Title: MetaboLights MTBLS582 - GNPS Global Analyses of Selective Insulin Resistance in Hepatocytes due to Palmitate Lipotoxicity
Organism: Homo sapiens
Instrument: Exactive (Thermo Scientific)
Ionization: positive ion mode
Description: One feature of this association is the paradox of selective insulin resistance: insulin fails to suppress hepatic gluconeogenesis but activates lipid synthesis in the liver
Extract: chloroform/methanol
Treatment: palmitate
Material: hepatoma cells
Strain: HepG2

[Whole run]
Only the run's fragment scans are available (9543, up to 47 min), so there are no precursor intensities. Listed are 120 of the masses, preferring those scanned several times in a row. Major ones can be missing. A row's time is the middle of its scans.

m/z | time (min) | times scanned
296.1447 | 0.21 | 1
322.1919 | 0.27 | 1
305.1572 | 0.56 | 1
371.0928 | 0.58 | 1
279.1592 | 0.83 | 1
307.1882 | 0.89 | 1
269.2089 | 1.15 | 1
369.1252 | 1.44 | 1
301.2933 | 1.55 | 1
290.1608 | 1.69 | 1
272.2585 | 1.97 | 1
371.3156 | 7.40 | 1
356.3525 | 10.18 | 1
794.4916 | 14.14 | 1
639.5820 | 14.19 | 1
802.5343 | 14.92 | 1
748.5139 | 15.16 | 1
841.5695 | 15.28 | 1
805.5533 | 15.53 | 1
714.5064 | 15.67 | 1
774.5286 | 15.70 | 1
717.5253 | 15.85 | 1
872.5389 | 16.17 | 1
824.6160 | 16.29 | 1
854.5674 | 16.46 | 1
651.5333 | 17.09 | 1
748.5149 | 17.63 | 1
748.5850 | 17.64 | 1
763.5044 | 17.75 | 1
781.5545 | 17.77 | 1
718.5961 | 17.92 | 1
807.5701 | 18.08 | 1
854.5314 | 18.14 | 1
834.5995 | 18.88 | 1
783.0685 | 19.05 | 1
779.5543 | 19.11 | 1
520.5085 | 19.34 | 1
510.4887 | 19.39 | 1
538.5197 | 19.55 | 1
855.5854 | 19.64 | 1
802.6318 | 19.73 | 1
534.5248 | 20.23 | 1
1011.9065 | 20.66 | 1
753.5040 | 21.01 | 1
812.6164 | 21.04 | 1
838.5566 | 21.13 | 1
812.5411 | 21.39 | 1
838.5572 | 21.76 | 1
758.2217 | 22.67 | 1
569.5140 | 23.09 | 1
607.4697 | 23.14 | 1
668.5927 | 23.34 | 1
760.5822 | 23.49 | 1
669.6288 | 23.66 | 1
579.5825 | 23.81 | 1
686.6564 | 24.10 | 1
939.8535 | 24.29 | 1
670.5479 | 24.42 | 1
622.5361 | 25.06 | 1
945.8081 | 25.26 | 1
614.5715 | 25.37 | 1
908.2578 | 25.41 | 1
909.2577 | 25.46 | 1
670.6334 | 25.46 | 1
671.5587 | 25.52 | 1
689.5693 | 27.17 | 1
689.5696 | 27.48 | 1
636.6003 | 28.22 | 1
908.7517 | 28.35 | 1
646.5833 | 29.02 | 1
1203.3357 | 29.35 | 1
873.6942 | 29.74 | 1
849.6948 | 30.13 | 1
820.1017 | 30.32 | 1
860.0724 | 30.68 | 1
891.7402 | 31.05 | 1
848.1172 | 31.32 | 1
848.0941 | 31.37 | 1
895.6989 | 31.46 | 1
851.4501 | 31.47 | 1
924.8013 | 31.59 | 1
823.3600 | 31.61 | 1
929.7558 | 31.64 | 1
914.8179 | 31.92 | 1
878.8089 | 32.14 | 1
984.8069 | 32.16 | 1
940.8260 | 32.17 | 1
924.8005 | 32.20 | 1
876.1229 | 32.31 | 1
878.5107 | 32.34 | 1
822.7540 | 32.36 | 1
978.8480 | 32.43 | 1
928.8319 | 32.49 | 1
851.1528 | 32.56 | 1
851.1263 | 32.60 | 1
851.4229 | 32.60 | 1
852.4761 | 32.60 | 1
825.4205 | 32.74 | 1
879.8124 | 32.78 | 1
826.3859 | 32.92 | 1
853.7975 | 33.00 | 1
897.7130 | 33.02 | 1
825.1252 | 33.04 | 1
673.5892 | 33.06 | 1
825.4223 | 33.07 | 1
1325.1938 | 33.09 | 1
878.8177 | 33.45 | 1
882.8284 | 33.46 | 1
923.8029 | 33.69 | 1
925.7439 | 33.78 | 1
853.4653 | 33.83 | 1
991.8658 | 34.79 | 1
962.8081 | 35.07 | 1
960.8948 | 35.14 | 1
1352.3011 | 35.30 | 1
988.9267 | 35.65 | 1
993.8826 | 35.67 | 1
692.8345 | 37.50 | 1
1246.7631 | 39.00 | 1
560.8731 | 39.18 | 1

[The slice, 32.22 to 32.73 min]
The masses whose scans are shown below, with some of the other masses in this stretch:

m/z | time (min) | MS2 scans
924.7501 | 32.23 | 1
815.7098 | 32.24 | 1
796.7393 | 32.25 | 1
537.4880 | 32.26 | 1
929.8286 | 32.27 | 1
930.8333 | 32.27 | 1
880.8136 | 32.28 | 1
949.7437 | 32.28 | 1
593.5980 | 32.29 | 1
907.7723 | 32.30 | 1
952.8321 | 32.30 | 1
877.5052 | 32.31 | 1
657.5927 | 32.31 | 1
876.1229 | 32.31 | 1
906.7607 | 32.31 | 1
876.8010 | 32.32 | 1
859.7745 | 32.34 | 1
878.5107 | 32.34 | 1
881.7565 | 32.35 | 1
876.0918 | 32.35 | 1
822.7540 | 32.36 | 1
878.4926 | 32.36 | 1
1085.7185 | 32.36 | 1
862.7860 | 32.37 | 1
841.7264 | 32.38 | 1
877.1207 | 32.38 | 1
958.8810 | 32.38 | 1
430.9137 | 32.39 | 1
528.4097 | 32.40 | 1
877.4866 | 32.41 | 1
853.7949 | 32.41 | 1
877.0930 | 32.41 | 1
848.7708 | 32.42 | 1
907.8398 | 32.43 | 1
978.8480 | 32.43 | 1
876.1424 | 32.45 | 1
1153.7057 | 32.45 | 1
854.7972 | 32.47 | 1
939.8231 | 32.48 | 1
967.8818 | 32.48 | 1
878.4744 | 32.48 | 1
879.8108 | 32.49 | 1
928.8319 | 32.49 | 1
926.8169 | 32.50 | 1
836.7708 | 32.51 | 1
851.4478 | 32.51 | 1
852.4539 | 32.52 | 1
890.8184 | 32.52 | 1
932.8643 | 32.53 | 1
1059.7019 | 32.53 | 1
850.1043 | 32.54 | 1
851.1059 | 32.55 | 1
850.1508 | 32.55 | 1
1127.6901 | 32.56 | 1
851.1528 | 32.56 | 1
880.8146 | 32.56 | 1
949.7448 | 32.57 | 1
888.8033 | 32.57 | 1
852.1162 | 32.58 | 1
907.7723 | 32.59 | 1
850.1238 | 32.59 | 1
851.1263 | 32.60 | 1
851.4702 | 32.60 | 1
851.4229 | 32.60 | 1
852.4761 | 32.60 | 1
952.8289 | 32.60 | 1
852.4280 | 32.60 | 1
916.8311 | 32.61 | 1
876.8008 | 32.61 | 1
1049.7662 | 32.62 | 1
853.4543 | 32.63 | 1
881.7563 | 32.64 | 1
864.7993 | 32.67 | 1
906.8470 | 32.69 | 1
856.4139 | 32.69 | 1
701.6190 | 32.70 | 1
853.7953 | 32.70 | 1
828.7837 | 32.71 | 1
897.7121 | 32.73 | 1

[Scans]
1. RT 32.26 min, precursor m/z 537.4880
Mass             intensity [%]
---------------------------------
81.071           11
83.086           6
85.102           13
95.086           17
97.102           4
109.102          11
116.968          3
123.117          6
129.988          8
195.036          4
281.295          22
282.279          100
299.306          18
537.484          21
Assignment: Small ions: 123.117 C9H15+, 109.102 C8H13+, 95.086 C7H11+, 85.102 C6H13+, 83.086 C6H11+, 81.071 C6H9+. No confident formula. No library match.

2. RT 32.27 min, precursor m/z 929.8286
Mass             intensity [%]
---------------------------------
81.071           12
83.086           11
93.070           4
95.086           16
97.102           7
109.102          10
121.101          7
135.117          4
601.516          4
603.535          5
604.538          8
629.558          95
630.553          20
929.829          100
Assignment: Composition C58H109N2O6+; not identified further. Another ion of the same compound would help confirm this.

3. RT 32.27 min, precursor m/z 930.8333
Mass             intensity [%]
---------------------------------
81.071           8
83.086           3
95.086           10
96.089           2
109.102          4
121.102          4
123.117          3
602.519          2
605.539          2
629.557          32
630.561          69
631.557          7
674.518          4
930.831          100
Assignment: Small ions: 121.102 C9H13+, 109.102 C8H13+, 95.086 C7H11+, 81.071 C6H9+. No confident formula. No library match.

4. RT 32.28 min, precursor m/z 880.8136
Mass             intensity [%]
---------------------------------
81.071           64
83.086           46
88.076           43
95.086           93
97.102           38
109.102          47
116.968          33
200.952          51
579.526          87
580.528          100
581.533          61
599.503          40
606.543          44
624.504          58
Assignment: Small ions: 109.102 C8H13+, 97.102 C7H13+, 95.086 C7H11+, 88.076 C4H10NO+, 83.086 C6H11+, 81.071 C6H9+. No confident formula. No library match.

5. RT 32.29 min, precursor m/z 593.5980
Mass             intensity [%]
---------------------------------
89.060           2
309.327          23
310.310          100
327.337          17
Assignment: Ion formula probably C38H77N2O2+. This spectrum alone may not be enough to confirm it.

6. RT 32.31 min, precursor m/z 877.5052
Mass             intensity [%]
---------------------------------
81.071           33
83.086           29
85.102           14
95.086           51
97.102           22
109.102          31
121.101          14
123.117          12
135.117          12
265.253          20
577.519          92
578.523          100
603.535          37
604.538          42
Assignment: Small ions: 123.117 C9H15+, 121.101 C9H13+, 109.102 C8H13+, 97.102 C7H13+, 95.086 C7H11+, 85.102 C6H13+, 83.086 C6H11+, 81.071 C6H9+. No confident formula. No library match.

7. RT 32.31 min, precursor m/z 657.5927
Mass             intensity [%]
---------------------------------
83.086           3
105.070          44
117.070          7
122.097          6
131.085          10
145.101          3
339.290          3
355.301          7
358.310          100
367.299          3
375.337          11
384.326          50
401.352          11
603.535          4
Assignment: Ion formula probably C42H77N2O3+.

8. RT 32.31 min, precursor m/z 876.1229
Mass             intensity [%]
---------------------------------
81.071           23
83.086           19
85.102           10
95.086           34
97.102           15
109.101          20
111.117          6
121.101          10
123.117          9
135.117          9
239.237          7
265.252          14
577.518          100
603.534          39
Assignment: Small ions: 123.117 C9H15+, 121.101 C9H13+, 111.117 C8H15+, 109.101 C8H13+, 97.102 C7H13+, 95.086 C7H11+, 85.102 C6H13+, 83.086 C6H11+, 81.071 C6H9+. No confident formula. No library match.

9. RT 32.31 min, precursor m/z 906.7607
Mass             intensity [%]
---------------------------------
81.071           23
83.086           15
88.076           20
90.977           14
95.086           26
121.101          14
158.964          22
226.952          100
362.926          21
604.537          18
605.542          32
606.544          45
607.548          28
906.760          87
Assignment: Small ions: 121.101 C9H13+, 95.086 C7H11+, 88.076 C4H10NO+, 83.086 C6H11+, 81.071 C6H9+. No confident formula. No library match.

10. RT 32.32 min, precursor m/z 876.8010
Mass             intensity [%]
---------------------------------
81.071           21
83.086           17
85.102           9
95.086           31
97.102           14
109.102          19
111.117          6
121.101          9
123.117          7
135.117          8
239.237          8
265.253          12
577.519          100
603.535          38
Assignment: Lipid: TG 52:2 (C55H102O6, [M+NH4]+).
Peak formulas, by exact mass: m/z 81.071 C6H9+ | m/z 83.086 C6H11+ | m/z 85.102 C6H13+ | m/z 95.086 C7H11+ | m/z 97.102 C7H13+ | m/z 109.102 C8H13+ | m/z 111.117 C8H15+ | m/z 121.101 C9H13+ | m/z 123.117 C9H15+ | m/z 135.117 C10H15+ | m/z 239.237 C16H31O+ | m/z 265.253 C18H33O+

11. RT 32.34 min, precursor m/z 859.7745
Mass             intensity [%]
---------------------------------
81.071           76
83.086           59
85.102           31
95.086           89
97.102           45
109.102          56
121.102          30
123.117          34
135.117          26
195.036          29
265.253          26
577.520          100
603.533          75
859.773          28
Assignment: Appears at about the same time as scan 10, and the two masses fit one molecule, C55H102O6, as [M+NH4]+ there and [M+H]+ here. That would make the ion C55H103O6+.
Peak formulas, by exact mass: m/z 81.071 C6H9+ | m/z 83.086 C6H11+ | m/z 85.102 C6H13+ | m/z 95.086 C7H11+ | m/z 97.102 C7H13+ | m/z 109.102 C8H13+ | m/z 121.102 C9H13+ | m/z 123.117 C9H15+ | m/z 135.117 C10H15+ | m/z 265.253 C18H33O+ | m/z 577.520 C37H69O4+ | m/z 859.773 C55H103O6+ precursor

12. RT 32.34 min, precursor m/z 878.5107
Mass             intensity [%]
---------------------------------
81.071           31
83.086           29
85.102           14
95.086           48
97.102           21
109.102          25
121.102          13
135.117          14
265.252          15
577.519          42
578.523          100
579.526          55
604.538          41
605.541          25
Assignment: Small ions: 135.117 C10H15+, 121.102 C9H13+, 109.102 C8H13+, 97.102 C7H13+, 95.086 C7H11+, 85.102 C6H13+, 83.086 C6H11+, 81.071 C6H9+. No confident formula. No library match.

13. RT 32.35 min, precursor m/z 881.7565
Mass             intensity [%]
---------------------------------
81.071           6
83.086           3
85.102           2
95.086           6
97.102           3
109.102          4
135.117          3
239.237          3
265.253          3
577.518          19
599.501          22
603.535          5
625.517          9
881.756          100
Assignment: Appears at about the same time as scan 10, and together they fit one molecule, C55H102O6, as [M+NH4]+ there and [M+Na]+ here. The ion is then C55H102NaO6+.
Peak formulas, by exact mass: m/z 81.071 C6H9+ | m/z 83.086 C6H11+ | m/z 85.102 C6H13+ | m/z 95.086 C7H11+ | m/z 97.102 C7H13+ | m/z 109.102 C8H13+ | m/z 135.117 C10H15+ | m/z 239.237 C16H31O+ | m/z 265.253 C18H33O+ | m/z 577.518 C35H70NaO4+ | m/z 625.517 C39H70NaO4+ | m/z 881.756 C55H102NaO6+ precursor

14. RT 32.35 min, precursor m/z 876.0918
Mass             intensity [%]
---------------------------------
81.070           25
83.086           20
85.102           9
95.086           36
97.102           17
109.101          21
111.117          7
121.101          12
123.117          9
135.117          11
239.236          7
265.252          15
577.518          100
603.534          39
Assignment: Small ions: 123.117 C9H15+, 121.101 C9H13+, 111.117 C8H15+, 109.101 C8H13+, 97.102 C7H13+, 95.086 C7H11+, 85.102 C6H13+, 83.086 C6H11+, 81.070 C6H9+. No confident formula. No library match.

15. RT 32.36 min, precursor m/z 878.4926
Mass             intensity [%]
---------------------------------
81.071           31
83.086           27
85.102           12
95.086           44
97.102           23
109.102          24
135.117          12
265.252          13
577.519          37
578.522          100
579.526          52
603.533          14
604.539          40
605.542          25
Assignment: Small ions: 109.102 C8H13+, 97.102 C7H13+, 95.086 C7H11+, 85.102 C6H13+, 83.086 C6H11+, 81.071 C6H9+. No confident formula. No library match.

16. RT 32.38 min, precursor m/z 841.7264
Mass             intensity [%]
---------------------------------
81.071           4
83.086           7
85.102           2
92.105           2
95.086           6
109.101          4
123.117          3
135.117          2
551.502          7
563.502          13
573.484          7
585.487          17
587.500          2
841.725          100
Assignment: C52H98NaO6+; most likely C52H98O6 as [M+Na]+. No structure assigned. Estimated probability 0.90.
Peak formulas, by exact mass: m/z 81.071 C6H9+ | m/z 83.086 C6H11+ | m/z 85.102 C6H13+ | m/z 95.086 C7H11+ | m/z 109.101 C8H13+ | m/z 123.117 C9H15+ | m/z 135.117 C10H15+ | m/z 551.502 C33H68NaO4+ | m/z 563.502 C34H68NaO4+ | m/z 585.487 C36H66NaO4+ | m/z 841.725 C52H98NaO6+ precursor

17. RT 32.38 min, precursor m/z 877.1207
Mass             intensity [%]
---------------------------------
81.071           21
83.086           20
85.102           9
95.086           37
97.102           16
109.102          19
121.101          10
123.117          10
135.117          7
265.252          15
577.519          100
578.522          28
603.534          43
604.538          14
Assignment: Small ions: 135.117 C10H15+, 123.117 C9H15+, 121.101 C9H13+, 109.102 C8H13+, 97.102 C7H13+, 95.086 C7H11+, 85.102 C6H13+, 83.086 C6H11+, 81.071 C6H9+. No confident formula. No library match.

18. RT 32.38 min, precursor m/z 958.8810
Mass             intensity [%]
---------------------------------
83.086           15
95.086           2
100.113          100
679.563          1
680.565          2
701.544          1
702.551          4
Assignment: Ion formula probably C61H116NO6+. Estimated probability 0.68.
Peak formulas, by exact mass: m/z 83.086 C6H11+

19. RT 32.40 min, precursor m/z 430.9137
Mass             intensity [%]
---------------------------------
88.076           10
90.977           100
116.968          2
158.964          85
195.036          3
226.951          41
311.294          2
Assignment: Likely salt cluster ion. Estimated probability 0.84.

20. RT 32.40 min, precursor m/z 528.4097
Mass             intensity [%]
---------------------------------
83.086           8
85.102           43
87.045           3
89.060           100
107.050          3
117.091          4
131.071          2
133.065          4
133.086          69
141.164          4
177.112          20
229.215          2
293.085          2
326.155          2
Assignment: Tentatively CCCCCCCCCCOCCOCCOCCOCCOCCOCCOCCOCCO or a related isomer (C26H54O9, [M+NH4]+). Estimated probability 0.52.
Chance of each structure for C26H54O9 [M+NH4]+: CCCCCCCCCCOCCOCCOCCOCCOCCOCCOCCOCCO: 47% | CC(C)CCCCCCCOCCOCCOCCOCCOCCOCCOCCOCCO: 8% | CCCCCC(CCC)COCCOCCOCCOCCOCCOCCOCCOCCO: 4% | not listed: 41%
Peak formulas, by exact mass: m/z 83.086 C6H11+ | m/z 85.102 C6H13+ | m/z 89.060 C4H9O2+ | m/z 117.091 C6H13O2+ | m/z 133.086 C6H13O3+ | m/z 141.164 C10H21+

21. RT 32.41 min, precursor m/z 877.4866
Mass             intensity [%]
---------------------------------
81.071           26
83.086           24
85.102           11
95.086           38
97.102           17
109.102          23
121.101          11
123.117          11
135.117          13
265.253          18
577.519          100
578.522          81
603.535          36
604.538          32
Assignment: Small ions: 135.117 C10H15+, 123.117 C9H15+, 121.101 C9H13+, 109.102 C8H13+, 97.102 C7H13+, 95.086 C7H11+, 85.102 C6H13+, 83.086 C6H11+, 81.071 C6H9+. No confident formula. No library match.

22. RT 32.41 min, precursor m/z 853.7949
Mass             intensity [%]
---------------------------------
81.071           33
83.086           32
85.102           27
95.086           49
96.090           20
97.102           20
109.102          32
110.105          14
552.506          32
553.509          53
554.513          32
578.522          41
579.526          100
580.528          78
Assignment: Ion formula probably C52H105N2O6+. Another ion of the same compound would help confirm this. Estimated probability 0.79.
Peak formulas, by exact mass: m/z 81.071 C6H9+ | m/z 83.086 C6H11+ | m/z 85.102 C6H13+ | m/z 95.086 C7H11+ | m/z 97.102 C7H13+ | m/z 109.102 C8H13+

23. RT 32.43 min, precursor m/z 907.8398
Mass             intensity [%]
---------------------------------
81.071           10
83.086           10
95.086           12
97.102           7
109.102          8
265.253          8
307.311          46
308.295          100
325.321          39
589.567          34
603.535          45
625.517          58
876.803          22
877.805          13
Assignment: Ion formula probably C56H111N2O6+. Another ion of the same compound would help confirm this.

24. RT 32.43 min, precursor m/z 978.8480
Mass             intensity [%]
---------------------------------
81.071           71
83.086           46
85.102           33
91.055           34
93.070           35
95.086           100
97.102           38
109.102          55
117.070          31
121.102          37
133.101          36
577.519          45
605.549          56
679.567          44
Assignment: Ion formula probably C63H112NO6+.
Peak formulas, by exact mass: m/z 81.071 C6H9+ | m/z 83.086 C6H11+ | m/z 85.102 C6H13+ | m/z 91.055 C7H7+ | m/z 93.070 C7H9+ | m/z 95.086 C7H11+ | m/z 97.102 C7H13+ | m/z 109.102 C8H13+ | m/z 117.070 C9H9+ | m/z 121.102 C9H13+ | m/z 133.101 C10H13+ | m/z 679.567 C45H75O4+

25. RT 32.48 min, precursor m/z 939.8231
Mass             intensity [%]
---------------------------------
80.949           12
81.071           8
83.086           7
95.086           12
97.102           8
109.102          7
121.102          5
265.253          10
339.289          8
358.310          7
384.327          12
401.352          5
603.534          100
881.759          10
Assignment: Small ions: 109.102 C8H13+, 97.102 C7H13+, 95.086 C7H11+, 83.086 C6H11+, 81.071 C6H9+. No confident formula. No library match.

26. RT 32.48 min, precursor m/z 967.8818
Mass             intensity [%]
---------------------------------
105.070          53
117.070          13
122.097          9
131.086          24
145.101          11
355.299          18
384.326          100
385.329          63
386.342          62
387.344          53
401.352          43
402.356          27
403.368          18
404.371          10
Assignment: Small ions: 145.101 C11H13+, 131.086 C10H11+, 122.097 C8H12N+, 117.070 C9H9+, 105.070 C8H9+. No confident formula. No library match.

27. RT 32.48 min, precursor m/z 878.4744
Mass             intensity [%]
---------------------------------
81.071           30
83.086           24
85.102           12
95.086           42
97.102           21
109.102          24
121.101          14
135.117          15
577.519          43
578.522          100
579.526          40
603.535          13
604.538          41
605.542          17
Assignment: Small ions: 135.117 C10H15+, 121.101 C9H13+, 109.102 C8H13+, 97.102 C7H13+, 95.086 C7H11+, 85.102 C6H13+, 83.086 C6H11+, 81.071 C6H9+. No confident formula. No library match.

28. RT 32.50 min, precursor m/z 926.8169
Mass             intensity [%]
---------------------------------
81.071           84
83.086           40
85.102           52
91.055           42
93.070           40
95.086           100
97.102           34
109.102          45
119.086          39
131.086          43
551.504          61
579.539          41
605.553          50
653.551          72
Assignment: Composition C59H108NO6+; not identified further. Estimated probability 0.99.
Peak formulas, by exact mass: m/z 81.071 C6H9+ | m/z 83.086 C6H11+ | m/z 85.102 C6H13+ | m/z 91.055 C7H7+ | m/z 93.070 C7H9+ | m/z 95.086 C7H11+ | m/z 97.102 C7H13+ | m/z 109.102 C8H13+ | m/z 119.086 C9H11+ | m/z 131.086 C10H11+ | m/z 579.539 C37H71O4+ | m/z 605.553 C39H73O4+

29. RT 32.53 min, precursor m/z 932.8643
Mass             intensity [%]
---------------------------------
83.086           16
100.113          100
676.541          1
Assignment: Composition C59H114NO6+; not identified further. Estimated probability 0.95.
Peak formulas, by exact mass: m/z 83.086 C6H11+

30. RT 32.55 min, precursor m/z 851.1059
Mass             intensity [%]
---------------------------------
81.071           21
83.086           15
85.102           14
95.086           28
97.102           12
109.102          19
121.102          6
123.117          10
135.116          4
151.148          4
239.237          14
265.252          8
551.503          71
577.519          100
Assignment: Small ions: 123.117 C9H15+, 121.102 C9H13+, 109.102 C8H13+, 97.102 C7H13+, 95.086 C7H11+, 85.102 C6H13+, 83.086 C6H11+, 81.071 C6H9+. No confident formula. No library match.

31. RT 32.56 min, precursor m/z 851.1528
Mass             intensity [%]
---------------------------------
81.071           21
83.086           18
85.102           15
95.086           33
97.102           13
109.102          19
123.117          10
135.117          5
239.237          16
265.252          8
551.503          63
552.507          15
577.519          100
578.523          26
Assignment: Small ions: 135.117 C10H15+, 123.117 C9H15+, 109.102 C8H13+, 97.102 C7H13+, 95.086 C7H11+, 85.102 C6H13+, 83.086 C6H11+, 81.071 C6H9+. No confident formula. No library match.

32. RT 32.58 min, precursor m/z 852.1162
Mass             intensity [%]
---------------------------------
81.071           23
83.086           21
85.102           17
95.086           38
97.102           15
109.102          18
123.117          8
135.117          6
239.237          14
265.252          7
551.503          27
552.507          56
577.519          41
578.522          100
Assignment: Small ions: 123.117 C9H15+, 109.102 C8H13+, 97.102 C7H13+, 95.086 C7H11+, 85.102 C6H13+, 83.086 C6H11+, 81.071 C6H9+. No confident formula. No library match.

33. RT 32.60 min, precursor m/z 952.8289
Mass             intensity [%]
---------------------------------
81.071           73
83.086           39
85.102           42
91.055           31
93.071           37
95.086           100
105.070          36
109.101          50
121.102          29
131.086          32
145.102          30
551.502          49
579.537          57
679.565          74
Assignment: Composition C61H110NO6+; not identified further. Estimated probability 1.00.
Peak formulas, by exact mass: m/z 81.071 C6H9+ | m/z 83.086 C6H11+ | m/z 85.102 C6H13+ | m/z 91.055 C7H7+ | m/z 93.071 C7H9+ | m/z 95.086 C7H11+ | m/z 105.070 C8H9+ | m/z 109.101 C8H13+ | m/z 121.102 C9H13+ | m/z 131.086 C10H11+ | m/z 145.102 C11H13+ | m/z 579.537 C37H71O4+

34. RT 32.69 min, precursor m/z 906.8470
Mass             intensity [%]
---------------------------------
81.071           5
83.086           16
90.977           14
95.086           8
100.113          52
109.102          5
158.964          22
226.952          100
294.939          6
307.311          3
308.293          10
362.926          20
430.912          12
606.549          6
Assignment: Ion formula probably C57H112NO6+. This spectrum alone may not be enough to confirm it. Some main peaks are unassigned, so the spectrum may be mixed.

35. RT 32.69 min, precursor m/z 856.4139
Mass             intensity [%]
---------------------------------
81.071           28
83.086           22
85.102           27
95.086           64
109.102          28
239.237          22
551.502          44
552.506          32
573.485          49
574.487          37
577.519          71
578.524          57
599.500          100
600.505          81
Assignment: Small ions: 109.102 C8H13+, 95.086 C7H11+, 85.102 C6H13+, 83.086 C6H11+, 81.071 C6H9+. No confident formula. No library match.

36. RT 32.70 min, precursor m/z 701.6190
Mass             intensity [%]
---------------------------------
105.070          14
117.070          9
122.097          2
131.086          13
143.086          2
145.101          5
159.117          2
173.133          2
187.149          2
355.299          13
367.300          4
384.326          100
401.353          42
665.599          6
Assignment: Ion formula probably C44H81N2O4+. Estimated probability 0.67. Likely class: Fatty Acyls.
Chance of each structure for C44H80N2O4 [M+H]+: CCCCCCC(O)CCCCCCCCCCC(=O)NCc1cccc(CNC(=O)CCCCCCCCCCC(O)CCCCCC)c1: 42% | not listed: 58%
Peak formulas, by exact mass: m/z 105.070 C8H9+ | m/z 117.070 C9H9+ | m/z 131.086 C10H11+ | m/z 145.101 C11H13+ | m/z 367.300 C26H39O+ | m/z 401.353 C26H45N2O+ | m/z 665.599 C44H77N2O2+ (2 H2O lost)

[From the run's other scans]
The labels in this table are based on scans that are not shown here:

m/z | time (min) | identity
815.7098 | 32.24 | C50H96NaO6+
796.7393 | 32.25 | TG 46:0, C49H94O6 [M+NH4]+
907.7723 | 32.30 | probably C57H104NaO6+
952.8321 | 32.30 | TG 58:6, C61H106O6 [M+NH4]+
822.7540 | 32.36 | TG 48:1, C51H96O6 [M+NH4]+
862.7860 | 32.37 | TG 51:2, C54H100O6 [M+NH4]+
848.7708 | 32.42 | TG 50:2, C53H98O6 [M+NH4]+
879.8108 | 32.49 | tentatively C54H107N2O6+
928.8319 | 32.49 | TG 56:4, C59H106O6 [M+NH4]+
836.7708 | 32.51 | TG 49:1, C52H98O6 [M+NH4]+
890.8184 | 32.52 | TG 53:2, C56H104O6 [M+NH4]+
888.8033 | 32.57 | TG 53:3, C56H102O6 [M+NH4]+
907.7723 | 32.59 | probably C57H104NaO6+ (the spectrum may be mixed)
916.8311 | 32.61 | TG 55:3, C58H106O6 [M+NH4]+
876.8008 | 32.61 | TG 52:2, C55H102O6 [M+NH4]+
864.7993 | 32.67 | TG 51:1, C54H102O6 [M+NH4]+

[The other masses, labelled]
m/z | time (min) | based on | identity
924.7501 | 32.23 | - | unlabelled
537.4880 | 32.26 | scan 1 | unlabelled
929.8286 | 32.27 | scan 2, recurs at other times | probably C58H109N2O6+ (perhaps background, or a peak's tail)
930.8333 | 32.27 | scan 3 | unlabelled
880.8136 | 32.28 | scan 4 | unlabelled
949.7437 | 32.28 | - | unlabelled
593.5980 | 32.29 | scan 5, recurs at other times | tentatively C38H77N2O2+ (perhaps background, or a peak's tail)
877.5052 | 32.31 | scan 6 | unlabelled
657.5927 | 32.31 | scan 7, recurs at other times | tentatively C42H77N2O3+ (perhaps background, or a peak's tail)
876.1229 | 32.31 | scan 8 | unlabelled
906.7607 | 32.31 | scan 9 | unlabelled
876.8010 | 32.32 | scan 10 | TG 52:2, C55H102O6 [M+NH4]+
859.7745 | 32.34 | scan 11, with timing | probably [M+H]+ of the molecule that gives 876.8010 (TG 52:2)
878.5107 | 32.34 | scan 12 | unlabelled
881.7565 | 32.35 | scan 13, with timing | probably [M+Na]+ of the molecule that gives 876.8010 (TG 52:2)
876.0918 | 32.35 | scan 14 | unlabelled
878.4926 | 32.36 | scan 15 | unlabelled
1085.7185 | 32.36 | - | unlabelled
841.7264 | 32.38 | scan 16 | probably C52H98O6 [M+Na]+
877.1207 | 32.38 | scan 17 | unlabelled
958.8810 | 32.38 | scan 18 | tentatively C61H116NO6+
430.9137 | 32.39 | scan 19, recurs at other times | probably a salt cluster ion (perhaps background, or a peak's tail)
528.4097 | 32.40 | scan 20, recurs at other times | tentatively CCCCCCCCCCOCCOCCOCCOCCOCCOCCOCCOCCO or an isomer, C26H54O9 [M+NH4]+, usually a lab contaminant (perhaps background, or a peak's tail)
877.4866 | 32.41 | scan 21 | unlabelled
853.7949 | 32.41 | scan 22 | tentatively C52H105N2O6+
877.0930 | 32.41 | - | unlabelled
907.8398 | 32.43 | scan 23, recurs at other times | tentatively C56H111N2O6+ (perhaps background, or a peak's tail)
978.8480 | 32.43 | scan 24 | tentatively C63H112NO6+
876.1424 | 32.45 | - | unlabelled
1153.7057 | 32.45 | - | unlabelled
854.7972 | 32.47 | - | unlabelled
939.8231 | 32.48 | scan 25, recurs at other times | unlabelled (perhaps background, or a peak's tail)
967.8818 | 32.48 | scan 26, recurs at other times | unlabelled (perhaps background, or a peak's tail)
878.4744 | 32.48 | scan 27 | unlabelled
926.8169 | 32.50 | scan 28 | C59H108NO6+
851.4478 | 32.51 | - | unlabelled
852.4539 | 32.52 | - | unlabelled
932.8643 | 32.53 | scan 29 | C59H114NO6+
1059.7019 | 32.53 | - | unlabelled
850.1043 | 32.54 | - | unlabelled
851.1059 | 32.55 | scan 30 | unlabelled
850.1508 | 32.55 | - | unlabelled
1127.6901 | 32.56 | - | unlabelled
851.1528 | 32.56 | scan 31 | unlabelled
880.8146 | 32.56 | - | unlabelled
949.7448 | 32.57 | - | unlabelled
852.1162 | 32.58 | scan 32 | unlabelled
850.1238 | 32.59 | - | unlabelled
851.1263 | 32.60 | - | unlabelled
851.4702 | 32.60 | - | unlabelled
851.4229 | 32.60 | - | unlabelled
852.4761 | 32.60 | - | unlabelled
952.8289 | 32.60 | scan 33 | C61H110NO6+
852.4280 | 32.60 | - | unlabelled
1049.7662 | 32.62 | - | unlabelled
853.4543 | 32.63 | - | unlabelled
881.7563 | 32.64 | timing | probably [M+Na]+ of the molecule that gives 876.8008 (TG 52:2)
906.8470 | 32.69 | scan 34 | tentatively C57H112NO6+ (the spectrum may be mixed)
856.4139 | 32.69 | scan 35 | unlabelled
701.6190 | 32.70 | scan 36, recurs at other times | tentatively C44H81N2O4+ (perhaps background, or a peak's tail)
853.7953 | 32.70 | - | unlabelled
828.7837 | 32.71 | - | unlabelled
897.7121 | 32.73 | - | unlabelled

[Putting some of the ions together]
- At 32.32 min, 3 masses probably come from one molecule, TG 52:2 (C55H102O6): 876.8010 [M+NH4]+, 859.7745 [M+H]+ and 881.7565 [M+Na]+.
- At 32.61 min, 2 masses probably come from one molecule, TG 52:2 (C55H102O6): 876.8008 [M+NH4]+ and 881.7563 [M+Na]+.